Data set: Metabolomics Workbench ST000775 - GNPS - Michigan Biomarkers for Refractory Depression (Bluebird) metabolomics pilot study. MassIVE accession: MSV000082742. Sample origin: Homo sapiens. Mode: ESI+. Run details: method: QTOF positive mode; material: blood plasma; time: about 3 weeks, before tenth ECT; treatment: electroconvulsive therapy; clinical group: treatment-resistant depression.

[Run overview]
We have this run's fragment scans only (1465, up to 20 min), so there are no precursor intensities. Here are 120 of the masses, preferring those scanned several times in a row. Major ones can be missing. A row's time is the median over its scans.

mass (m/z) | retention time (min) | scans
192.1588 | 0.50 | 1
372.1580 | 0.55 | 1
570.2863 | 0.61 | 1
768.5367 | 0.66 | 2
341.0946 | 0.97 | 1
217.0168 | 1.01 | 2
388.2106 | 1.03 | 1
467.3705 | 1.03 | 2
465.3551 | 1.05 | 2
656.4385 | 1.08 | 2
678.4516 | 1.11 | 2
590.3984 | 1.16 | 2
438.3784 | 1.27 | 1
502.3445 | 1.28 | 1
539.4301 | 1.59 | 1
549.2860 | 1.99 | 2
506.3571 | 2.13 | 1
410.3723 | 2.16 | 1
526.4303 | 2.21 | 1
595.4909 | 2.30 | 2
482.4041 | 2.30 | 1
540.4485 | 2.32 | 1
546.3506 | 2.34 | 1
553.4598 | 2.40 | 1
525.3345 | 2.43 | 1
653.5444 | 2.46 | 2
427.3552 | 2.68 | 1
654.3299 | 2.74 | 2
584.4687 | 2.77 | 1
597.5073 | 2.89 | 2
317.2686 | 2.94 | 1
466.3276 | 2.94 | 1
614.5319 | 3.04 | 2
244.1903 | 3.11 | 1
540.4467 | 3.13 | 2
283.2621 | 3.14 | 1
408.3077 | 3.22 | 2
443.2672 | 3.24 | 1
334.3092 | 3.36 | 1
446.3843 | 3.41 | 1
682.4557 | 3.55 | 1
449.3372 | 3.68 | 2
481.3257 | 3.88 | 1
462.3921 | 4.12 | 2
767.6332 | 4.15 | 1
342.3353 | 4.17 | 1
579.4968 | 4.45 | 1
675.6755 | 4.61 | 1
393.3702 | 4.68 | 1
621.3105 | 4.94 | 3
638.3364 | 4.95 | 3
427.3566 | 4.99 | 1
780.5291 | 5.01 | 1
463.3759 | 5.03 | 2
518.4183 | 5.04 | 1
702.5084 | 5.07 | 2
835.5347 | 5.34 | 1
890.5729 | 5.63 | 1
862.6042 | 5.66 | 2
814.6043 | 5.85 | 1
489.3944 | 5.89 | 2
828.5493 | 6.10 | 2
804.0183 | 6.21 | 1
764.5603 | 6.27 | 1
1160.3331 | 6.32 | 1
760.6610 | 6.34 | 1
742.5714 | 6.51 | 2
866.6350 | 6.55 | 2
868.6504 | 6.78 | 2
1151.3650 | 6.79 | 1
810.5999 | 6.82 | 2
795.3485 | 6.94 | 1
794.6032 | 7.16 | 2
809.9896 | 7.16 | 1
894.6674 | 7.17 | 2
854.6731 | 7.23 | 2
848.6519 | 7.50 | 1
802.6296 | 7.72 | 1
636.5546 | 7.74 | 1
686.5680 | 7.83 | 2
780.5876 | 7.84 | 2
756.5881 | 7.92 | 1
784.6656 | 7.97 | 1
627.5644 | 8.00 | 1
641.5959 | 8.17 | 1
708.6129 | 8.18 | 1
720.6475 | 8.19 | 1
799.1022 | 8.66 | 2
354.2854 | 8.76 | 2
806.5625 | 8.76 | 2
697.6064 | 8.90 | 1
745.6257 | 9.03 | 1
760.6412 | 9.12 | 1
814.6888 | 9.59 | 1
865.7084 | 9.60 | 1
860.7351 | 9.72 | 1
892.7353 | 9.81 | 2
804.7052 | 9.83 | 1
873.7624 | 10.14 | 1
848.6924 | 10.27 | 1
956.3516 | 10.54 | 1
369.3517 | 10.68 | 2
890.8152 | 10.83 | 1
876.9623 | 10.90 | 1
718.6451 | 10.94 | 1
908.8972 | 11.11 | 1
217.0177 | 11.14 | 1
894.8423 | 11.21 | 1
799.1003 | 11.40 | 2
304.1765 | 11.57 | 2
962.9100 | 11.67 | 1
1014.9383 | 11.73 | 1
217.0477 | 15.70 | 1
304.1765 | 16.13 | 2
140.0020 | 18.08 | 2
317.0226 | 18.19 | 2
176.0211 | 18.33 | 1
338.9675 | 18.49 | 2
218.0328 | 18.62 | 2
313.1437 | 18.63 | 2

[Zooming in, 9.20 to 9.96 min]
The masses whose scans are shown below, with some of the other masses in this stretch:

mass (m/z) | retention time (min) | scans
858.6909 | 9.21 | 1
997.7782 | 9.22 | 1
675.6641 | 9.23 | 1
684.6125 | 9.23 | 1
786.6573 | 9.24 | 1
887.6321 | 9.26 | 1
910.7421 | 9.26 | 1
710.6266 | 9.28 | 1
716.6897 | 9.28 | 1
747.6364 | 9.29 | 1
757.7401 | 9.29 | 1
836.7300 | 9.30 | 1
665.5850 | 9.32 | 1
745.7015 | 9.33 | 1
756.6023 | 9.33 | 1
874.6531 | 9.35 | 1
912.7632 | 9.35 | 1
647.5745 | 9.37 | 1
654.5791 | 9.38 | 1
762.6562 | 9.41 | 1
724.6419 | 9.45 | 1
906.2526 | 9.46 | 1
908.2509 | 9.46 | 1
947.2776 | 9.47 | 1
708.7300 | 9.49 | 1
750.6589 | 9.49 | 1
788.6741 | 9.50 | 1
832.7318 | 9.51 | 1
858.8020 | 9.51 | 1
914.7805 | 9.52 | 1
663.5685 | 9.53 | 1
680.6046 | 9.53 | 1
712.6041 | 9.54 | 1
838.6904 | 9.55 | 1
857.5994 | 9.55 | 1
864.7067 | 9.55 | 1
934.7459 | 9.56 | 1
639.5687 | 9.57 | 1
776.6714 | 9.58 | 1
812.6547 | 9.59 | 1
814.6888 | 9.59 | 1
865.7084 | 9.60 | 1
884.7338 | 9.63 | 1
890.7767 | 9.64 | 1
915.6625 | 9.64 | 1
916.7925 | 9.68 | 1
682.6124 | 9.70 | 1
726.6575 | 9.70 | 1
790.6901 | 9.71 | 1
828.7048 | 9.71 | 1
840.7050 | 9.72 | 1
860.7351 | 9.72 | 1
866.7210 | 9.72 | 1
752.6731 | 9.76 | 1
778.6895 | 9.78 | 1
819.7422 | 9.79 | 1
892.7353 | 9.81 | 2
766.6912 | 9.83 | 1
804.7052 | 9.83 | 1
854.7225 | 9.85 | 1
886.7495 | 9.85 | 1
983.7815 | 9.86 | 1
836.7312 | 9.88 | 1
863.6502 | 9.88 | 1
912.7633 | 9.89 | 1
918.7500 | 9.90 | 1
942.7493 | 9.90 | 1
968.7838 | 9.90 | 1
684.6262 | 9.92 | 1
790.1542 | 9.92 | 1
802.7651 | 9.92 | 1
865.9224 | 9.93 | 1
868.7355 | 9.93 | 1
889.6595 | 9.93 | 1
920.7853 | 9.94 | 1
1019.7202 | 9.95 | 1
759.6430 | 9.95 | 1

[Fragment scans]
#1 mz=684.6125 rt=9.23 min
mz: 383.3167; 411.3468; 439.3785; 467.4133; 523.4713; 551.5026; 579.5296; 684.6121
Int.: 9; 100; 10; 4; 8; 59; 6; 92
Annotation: Fragments: 551.5026 C35H67O4+, 411.3468 C25H47O4+. [M+NH4]+ of TG 38:0, C41H78O6 (rule-based lipid annotation). Only the total of carbons and double bonds is known.

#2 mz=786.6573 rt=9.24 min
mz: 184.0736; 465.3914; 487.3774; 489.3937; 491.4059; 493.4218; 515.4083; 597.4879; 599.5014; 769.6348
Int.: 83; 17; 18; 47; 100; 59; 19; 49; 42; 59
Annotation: Assigned product ions: 769.6348 C49H85O6+, 597.4879 C39H65O4+, 489.3937 C31H53O4+. triacylglycerol; TG 46:5; C49H84O6; [M+NH4]+.

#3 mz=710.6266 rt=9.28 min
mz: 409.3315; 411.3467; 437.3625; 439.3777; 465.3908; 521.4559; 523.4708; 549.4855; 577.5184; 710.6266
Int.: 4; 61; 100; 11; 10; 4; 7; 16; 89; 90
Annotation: Fragment formulas: 577.5184 C37H69O4+, 437.3625 C27H49O4+, 411.3467 C25H47O4+. Lipid: TG 40:1 (C43H80O6, [M+NH4]+).

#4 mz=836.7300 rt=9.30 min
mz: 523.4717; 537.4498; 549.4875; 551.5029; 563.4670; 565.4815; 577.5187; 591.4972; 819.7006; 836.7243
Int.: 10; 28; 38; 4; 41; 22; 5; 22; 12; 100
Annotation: Assigned ions: 591.4972 C37H67O5+, 565.4815 C35H65O5+, 563.4670 C35H63O5+, 549.4875 C35H65O4+, 537.4498 C33H61O5+, 523.4717 C33H63O4+. Level 4: C51H98NO7+.

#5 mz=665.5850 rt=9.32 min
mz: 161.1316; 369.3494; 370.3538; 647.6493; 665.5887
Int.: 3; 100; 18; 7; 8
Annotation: Tentative composition C45H77O3+. A better scan would help confirm this.

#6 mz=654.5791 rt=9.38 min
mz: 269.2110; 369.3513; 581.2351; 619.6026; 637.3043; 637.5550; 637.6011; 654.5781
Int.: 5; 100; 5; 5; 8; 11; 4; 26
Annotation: Assigned ions: 637.5550 C43H73O3+, 369.3513 C27H45+, 269.2110 C16H29O3+. C43H76NO3+; most likely C43H72O3 as [M+NH4]+. No structure assigned. Estimated probability 0.97. Class: Steroids and steroid derivatives.

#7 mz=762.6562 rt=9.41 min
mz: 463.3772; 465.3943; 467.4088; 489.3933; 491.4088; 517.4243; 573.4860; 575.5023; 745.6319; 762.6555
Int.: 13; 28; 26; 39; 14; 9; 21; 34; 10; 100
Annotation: Assigned product ions: 575.5023 C37H67O4+, 489.3933 C31H53O4+. triacylglycerol; TG 44:3; C47H84O6; [M+NH4]+.

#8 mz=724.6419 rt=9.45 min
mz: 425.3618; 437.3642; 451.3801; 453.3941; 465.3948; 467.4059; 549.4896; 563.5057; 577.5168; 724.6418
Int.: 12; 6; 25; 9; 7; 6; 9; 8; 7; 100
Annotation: Assigned product ions: 451.3801 C28H51O4+, 425.3618 C26H49O4+. triacylglycerol; TG 41:1; C44H82O6; [M+NH4]+. Sum composition; the individual chains are not resolved.

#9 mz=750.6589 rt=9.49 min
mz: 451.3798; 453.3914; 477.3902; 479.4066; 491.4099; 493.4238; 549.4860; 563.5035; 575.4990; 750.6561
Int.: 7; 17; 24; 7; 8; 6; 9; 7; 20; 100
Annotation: Assigned ions: 563.5035 C36H67O4+, 549.4860 C35H65O4+, 491.4099 C31H55O4+, 451.3798 C28H51O4+. Level 3: TG 43:2 | C46H84O6 | [M+NH4]+. Only the total of carbons and double bonds is known.

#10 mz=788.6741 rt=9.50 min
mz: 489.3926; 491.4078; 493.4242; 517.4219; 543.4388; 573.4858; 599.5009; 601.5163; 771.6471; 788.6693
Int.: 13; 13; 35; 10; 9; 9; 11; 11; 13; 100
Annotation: Assigned ions: 493.4242 C31H57O4+, 489.3926 C31H53O4+. triacylglycerol; TG 46:4; C49H86O6; [M+NH4]+. Sum composition; the individual chains are not resolved.

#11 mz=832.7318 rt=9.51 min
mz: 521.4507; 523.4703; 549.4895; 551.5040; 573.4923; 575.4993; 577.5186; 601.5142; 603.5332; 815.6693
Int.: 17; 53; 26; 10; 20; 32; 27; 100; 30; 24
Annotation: Peaks explained: 603.5332 C39H71O4+, 577.5186 C37H69O4+, 549.4895 C35H65O4+, 523.4703 C33H63O4+. triacylglycerol; TG 49:3; C52H94O6; [M+NH4]+. Sum composition; the individual chains are not resolved.

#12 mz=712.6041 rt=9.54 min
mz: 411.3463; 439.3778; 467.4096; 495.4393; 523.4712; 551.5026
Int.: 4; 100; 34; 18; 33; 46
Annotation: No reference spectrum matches. Tentative formulas, best first: C42H82NO7+, score 0.53. If right, neutral C42H81NO7, [M+H]+. Assuming C42H82NO7+: fragments: 551.5026 C35H67O4+, 523.4712 C33H63O4+, 495.4393 C31H59O4+, 467.4096 C29H55O4+, 439.3778 C27H51O4+.

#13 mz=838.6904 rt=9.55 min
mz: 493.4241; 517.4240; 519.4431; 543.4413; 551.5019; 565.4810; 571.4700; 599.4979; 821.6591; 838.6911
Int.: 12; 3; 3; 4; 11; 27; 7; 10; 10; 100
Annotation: Fragment formulas: 565.4810 C35H65O5+, 551.5019 C35H67O4+, 493.4241 C31H57O4+. Ion formula C53H92NO6+; adduct and structure open. Estimated probability 0.97. Class: Glycerolipids.

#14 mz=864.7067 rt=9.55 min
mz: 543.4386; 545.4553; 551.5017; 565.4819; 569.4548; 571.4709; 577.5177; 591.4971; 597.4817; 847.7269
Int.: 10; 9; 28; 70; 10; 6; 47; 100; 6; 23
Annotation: Tentative composition C55H94NO6+.

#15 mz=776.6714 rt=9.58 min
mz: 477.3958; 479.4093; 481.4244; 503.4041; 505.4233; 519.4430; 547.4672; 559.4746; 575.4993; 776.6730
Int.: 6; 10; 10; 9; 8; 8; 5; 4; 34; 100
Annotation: [M+NH4]+ of TG 45:3, C48H86O6 (rule-based lipid annotation).

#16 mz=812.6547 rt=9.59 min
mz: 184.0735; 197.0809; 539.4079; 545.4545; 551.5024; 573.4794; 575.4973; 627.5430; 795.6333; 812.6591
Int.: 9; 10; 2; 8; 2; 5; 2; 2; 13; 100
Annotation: Fragment formulas: 795.6333 C47H88O7P+, 545.4545 C35H61O4+, 197.0809 C10H13O4+, 184.0735 C5H15NO4P+. Formula only (level 4): ion C47H91NO7P+; adduct uncertain.

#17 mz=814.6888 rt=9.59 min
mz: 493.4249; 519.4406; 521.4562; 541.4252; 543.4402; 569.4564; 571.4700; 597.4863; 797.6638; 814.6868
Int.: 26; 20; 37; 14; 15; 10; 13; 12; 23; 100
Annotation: Peaks explained: 521.4562 C33H61O4+, 493.4249 C31H57O4+. triacylglycerol; TG 48:5; C51H88O6; [M+NH4]+.

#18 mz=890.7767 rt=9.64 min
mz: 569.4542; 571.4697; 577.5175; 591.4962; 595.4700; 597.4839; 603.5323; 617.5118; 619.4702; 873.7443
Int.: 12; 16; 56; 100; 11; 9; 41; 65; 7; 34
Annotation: Fragment formulas: 617.5118 C39H69O5+, 603.5323 C39H71O4+, 591.4962 C37H67O5+, 577.5175 C37H69O4+. Ion formula C55H104NO7+; adduct and structure open. Estimated probability 0.99. Class: Glycerolipids.

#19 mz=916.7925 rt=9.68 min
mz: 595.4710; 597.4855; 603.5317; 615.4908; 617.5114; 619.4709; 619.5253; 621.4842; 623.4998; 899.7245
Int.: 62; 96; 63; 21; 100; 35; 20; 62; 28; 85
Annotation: Ion formula C57H106NO7+; adduct and structure open.

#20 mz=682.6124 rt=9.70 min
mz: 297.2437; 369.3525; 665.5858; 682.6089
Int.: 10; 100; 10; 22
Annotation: Assigned product ions: 665.5858 C45H77O3+, 369.3525 C27H45+, 297.2437 C18H33O3+. Lipid CE 18:2;O (C45H76O3, [M+NH4]+); chains and positions are not fixed. Estimated probability 0.99.

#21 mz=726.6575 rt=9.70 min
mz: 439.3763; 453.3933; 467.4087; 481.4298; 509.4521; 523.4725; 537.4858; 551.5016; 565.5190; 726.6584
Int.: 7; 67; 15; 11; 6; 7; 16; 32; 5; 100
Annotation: Peaks explained: 551.5016 C35H67O4+, 537.4858 C34H65O4+, 523.4725 C33H63O4+, 481.4298 C30H57O4+, 467.4087 C29H55O4+, 453.3933 C28H53O4+. [M+NH4]+ of TG 41:0, C44H84O6 (rule-based lipid annotation). Only the total of carbons and double bonds is known.

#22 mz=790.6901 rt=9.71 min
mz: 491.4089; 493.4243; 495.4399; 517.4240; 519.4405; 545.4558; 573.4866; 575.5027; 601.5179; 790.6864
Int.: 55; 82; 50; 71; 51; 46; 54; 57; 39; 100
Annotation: Fragment formulas: 575.5027 C37H67O4+, 517.4240 C33H57O4+, 493.4243 C31H57O4+, 491.4089 C31H55O4+. Lipid: TG 46:3 (C49H88O6, [M+NH4]+). Only the total of carbons and double bonds is known.

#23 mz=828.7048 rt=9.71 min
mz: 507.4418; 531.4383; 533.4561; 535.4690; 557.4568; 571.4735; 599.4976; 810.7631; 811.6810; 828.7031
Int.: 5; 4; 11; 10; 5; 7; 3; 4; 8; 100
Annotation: Fragments: 811.6810 C52H91O6+, 571.4735 C37H63O4+, 557.4568 C36H61O4+, 533.4561 C34H61O4+, 507.4418 C32H59O4+. [M+NH4]+ of TG 49:5, C52H90O6 (rule-based lipid annotation).

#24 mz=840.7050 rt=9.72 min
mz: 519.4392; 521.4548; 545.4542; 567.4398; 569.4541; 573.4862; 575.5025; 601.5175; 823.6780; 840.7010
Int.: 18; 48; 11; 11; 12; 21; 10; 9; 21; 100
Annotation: Peaks explained: 823.6780 C53H91O6+, 521.4548 C33H61O4+. [M+NH4]+ of TG 50:6, C53H90O6 (rule-based lipid annotation). Sum composition; the individual chains are not resolved.

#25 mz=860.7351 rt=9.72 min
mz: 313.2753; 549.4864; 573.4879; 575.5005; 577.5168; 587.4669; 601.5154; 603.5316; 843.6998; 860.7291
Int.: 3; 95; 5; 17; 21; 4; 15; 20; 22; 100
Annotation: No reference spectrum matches. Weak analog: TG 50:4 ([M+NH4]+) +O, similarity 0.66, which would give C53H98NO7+. Formula: undetermined.

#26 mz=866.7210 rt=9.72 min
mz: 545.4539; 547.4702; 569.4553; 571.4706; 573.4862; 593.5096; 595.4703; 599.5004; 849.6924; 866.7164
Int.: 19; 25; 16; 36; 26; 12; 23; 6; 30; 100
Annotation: Level 4: C55H96NO6+.

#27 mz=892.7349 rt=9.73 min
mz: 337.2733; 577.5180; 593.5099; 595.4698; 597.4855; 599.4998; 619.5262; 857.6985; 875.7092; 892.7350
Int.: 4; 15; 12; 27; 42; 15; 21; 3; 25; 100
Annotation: Assigned product ions: 875.7092 C57H95O6+, 857.6985 C57H93O5+, 597.4855 C39H65O4+, 595.4698 C39H63O4+, 577.5180 C37H69O4+, 337.2733 C21H37O3+. Level 3: TG 54:8 | C57H94O6 | [M+NH4]+. Sum composition; the individual chains are not resolved.

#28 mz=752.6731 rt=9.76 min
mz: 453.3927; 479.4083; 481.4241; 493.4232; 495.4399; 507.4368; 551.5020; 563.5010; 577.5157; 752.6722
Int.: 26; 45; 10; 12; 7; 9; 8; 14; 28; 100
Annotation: Fragment formulas: 479.4083 C30H55O4+, 453.3927 C28H53O4+. Level 3: TG 43:1 | C46H86O6 | [M+NH4]+. Sum composition; the individual chains are not resolved.

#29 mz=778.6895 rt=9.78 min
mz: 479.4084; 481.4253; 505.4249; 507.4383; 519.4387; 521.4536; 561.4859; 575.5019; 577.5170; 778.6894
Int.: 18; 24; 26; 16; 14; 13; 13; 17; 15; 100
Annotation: Fragment formulas: 577.5170 C37H69O4+, 575.5019 C37H67O4+, 519.4387 C33H59O4+, 505.4249 C32H57O4+, 481.4253 C30H57O4+, 479.4084 C30H55O4+. Ion formula C48H92NO6+; adduct and structure open. Estimated probability 1.00. Class: Glycerolipids.

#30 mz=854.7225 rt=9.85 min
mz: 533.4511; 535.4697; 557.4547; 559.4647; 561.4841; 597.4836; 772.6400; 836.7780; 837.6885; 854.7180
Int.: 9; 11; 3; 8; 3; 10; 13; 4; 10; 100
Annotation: Precursor ion composition C54H96NO6+; no structure assigned.

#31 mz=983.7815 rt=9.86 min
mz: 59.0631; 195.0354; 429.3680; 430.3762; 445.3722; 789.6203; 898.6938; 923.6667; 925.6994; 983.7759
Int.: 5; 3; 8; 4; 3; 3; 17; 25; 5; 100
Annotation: Ion formula C63H103N2O6+; adduct and structure open. This ion alone may not settle the call. Estimated probability 0.91.

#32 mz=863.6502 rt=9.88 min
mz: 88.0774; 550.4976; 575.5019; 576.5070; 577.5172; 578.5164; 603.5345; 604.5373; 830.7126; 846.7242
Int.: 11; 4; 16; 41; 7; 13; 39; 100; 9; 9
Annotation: Tentative composition C53H92KO6+.

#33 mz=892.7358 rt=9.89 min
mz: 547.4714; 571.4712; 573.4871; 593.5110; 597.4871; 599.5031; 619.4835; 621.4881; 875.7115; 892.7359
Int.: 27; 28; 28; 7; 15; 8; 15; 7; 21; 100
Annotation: Fragments: 573.4871 C37H65O4+, 571.4712 C37H63O4+. Ion formula C57H98NO6+; adduct and structure open. Estimated probability 0.98. Class: Glycerolipids.

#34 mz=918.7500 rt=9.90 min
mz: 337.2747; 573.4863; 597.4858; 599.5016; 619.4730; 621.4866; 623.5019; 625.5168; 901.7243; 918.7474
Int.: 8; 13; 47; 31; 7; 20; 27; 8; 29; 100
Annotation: Fragment formulas: 599.5016 C39H67O4+, 597.4858 C39H65O4+. Lipid: TG 56:9 (C59H96O6, [M+NH4]+).

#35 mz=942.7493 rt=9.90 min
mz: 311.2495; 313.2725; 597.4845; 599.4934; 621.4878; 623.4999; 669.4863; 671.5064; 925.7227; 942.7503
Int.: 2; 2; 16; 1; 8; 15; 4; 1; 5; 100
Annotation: Assigned product ions: 671.5064 C45H67O4+, 669.4863 C45H65O4+, 621.4878 C41H65O4+, 313.2725 C19H37O3+. Ion formula C61H100NO6+; adduct and structure open.

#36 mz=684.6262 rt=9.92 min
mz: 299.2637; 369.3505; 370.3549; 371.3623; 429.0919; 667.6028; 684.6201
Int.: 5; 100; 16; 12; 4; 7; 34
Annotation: Fragments: 667.6028 C45H79O3+, 369.3505 C27H45+. Lipid CE 18:1;O (C45H78O3, [M+NH4]+); chains and positions are not fixed. Estimated probability 0.91.

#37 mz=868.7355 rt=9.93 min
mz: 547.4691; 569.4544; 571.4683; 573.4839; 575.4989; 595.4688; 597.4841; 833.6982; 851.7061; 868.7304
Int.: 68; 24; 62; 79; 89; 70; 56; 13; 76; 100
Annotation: Peaks explained: 833.6982 C55H93O5+, 569.4544 C37H61O4+. The ion is best explained as C55H98NO6+.

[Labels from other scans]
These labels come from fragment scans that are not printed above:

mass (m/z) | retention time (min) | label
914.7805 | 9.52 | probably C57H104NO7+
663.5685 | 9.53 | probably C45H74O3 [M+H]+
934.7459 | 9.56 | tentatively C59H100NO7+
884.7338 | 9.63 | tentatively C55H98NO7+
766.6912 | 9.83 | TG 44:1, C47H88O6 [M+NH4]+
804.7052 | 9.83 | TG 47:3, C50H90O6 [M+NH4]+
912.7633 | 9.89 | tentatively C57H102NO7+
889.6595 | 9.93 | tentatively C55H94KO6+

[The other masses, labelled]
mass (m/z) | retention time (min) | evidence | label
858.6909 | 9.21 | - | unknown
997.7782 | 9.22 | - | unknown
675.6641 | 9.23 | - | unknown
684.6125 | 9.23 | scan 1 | TG 38:0, C41H78O6 [M+NH4]+
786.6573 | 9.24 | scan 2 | TG 46:5, C49H84O6 [M+NH4]+
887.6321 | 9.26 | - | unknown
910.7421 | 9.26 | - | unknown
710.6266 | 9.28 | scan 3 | TG 40:1, C43H80O6 [M+NH4]+
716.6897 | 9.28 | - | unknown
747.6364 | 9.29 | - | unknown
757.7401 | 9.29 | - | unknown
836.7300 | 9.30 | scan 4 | C51H98NO7+
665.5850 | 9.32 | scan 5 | tentatively C45H77O3+
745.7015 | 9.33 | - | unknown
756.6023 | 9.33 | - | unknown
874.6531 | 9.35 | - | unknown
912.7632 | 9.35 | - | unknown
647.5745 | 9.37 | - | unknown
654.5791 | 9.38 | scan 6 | probably C43H72O3 [M+NH4]+
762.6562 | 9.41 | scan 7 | TG 44:3, C47H84O6 [M+NH4]+
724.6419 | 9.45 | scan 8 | TG 41:1, C44H82O6 [M+NH4]+
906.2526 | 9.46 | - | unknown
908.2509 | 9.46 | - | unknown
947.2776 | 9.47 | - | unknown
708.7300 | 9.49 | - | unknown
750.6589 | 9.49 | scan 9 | TG 43:2, C46H84O6 [M+NH4]+
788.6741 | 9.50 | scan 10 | TG 46:4, C49H86O6 [M+NH4]+
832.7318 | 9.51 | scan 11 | TG 49:3, C52H94O6 [M+NH4]+
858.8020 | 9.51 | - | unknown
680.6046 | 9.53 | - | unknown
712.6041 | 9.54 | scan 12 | unknown
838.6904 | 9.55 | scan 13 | C53H92NO6+
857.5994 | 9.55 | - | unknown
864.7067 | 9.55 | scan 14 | tentatively C55H94NO6+
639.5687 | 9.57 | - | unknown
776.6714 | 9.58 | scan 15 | TG 45:3, C48H86O6 [M+NH4]+
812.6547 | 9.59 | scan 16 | C47H91NO7P+
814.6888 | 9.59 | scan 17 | TG 48:5, C51H88O6 [M+NH4]+
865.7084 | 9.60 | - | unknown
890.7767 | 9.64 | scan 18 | C55H104NO7+
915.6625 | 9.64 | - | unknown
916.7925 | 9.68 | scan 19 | probably C57H106NO7+
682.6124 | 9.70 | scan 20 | CE 18:2;O, C45H76O3 [M+NH4]+
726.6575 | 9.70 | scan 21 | TG 41:0, C44H84O6 [M+NH4]+
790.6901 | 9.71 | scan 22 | TG 46:3, C49H88O6 [M+NH4]+
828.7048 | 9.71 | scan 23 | TG 49:5, C52H90O6 [M+NH4]+
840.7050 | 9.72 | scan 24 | TG 50:6, C53H90O6 [M+NH4]+
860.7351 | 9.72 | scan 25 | unknown
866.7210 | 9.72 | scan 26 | C55H96NO6+
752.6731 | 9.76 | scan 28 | TG 43:1, C46H86O6 [M+NH4]+
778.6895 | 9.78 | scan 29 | C48H92NO6+
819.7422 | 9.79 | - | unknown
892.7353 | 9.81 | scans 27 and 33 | TG 54:8, C57H94O6 [M+NH4]+
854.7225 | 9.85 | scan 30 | C54H96NO6+
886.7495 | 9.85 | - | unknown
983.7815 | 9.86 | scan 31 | probably C63H103N2O6+
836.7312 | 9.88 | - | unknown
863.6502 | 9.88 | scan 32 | tentatively C53H92KO6+
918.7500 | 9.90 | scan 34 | TG 56:9, C59H96O6 [M+NH4]+
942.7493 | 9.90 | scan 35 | probably C61H100NO6+
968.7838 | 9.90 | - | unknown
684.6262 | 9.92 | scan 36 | CE 18:1;O, C45H78O3 [M+NH4]+
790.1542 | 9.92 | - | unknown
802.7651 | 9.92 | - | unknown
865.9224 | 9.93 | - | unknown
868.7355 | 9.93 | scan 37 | C55H98NO6+
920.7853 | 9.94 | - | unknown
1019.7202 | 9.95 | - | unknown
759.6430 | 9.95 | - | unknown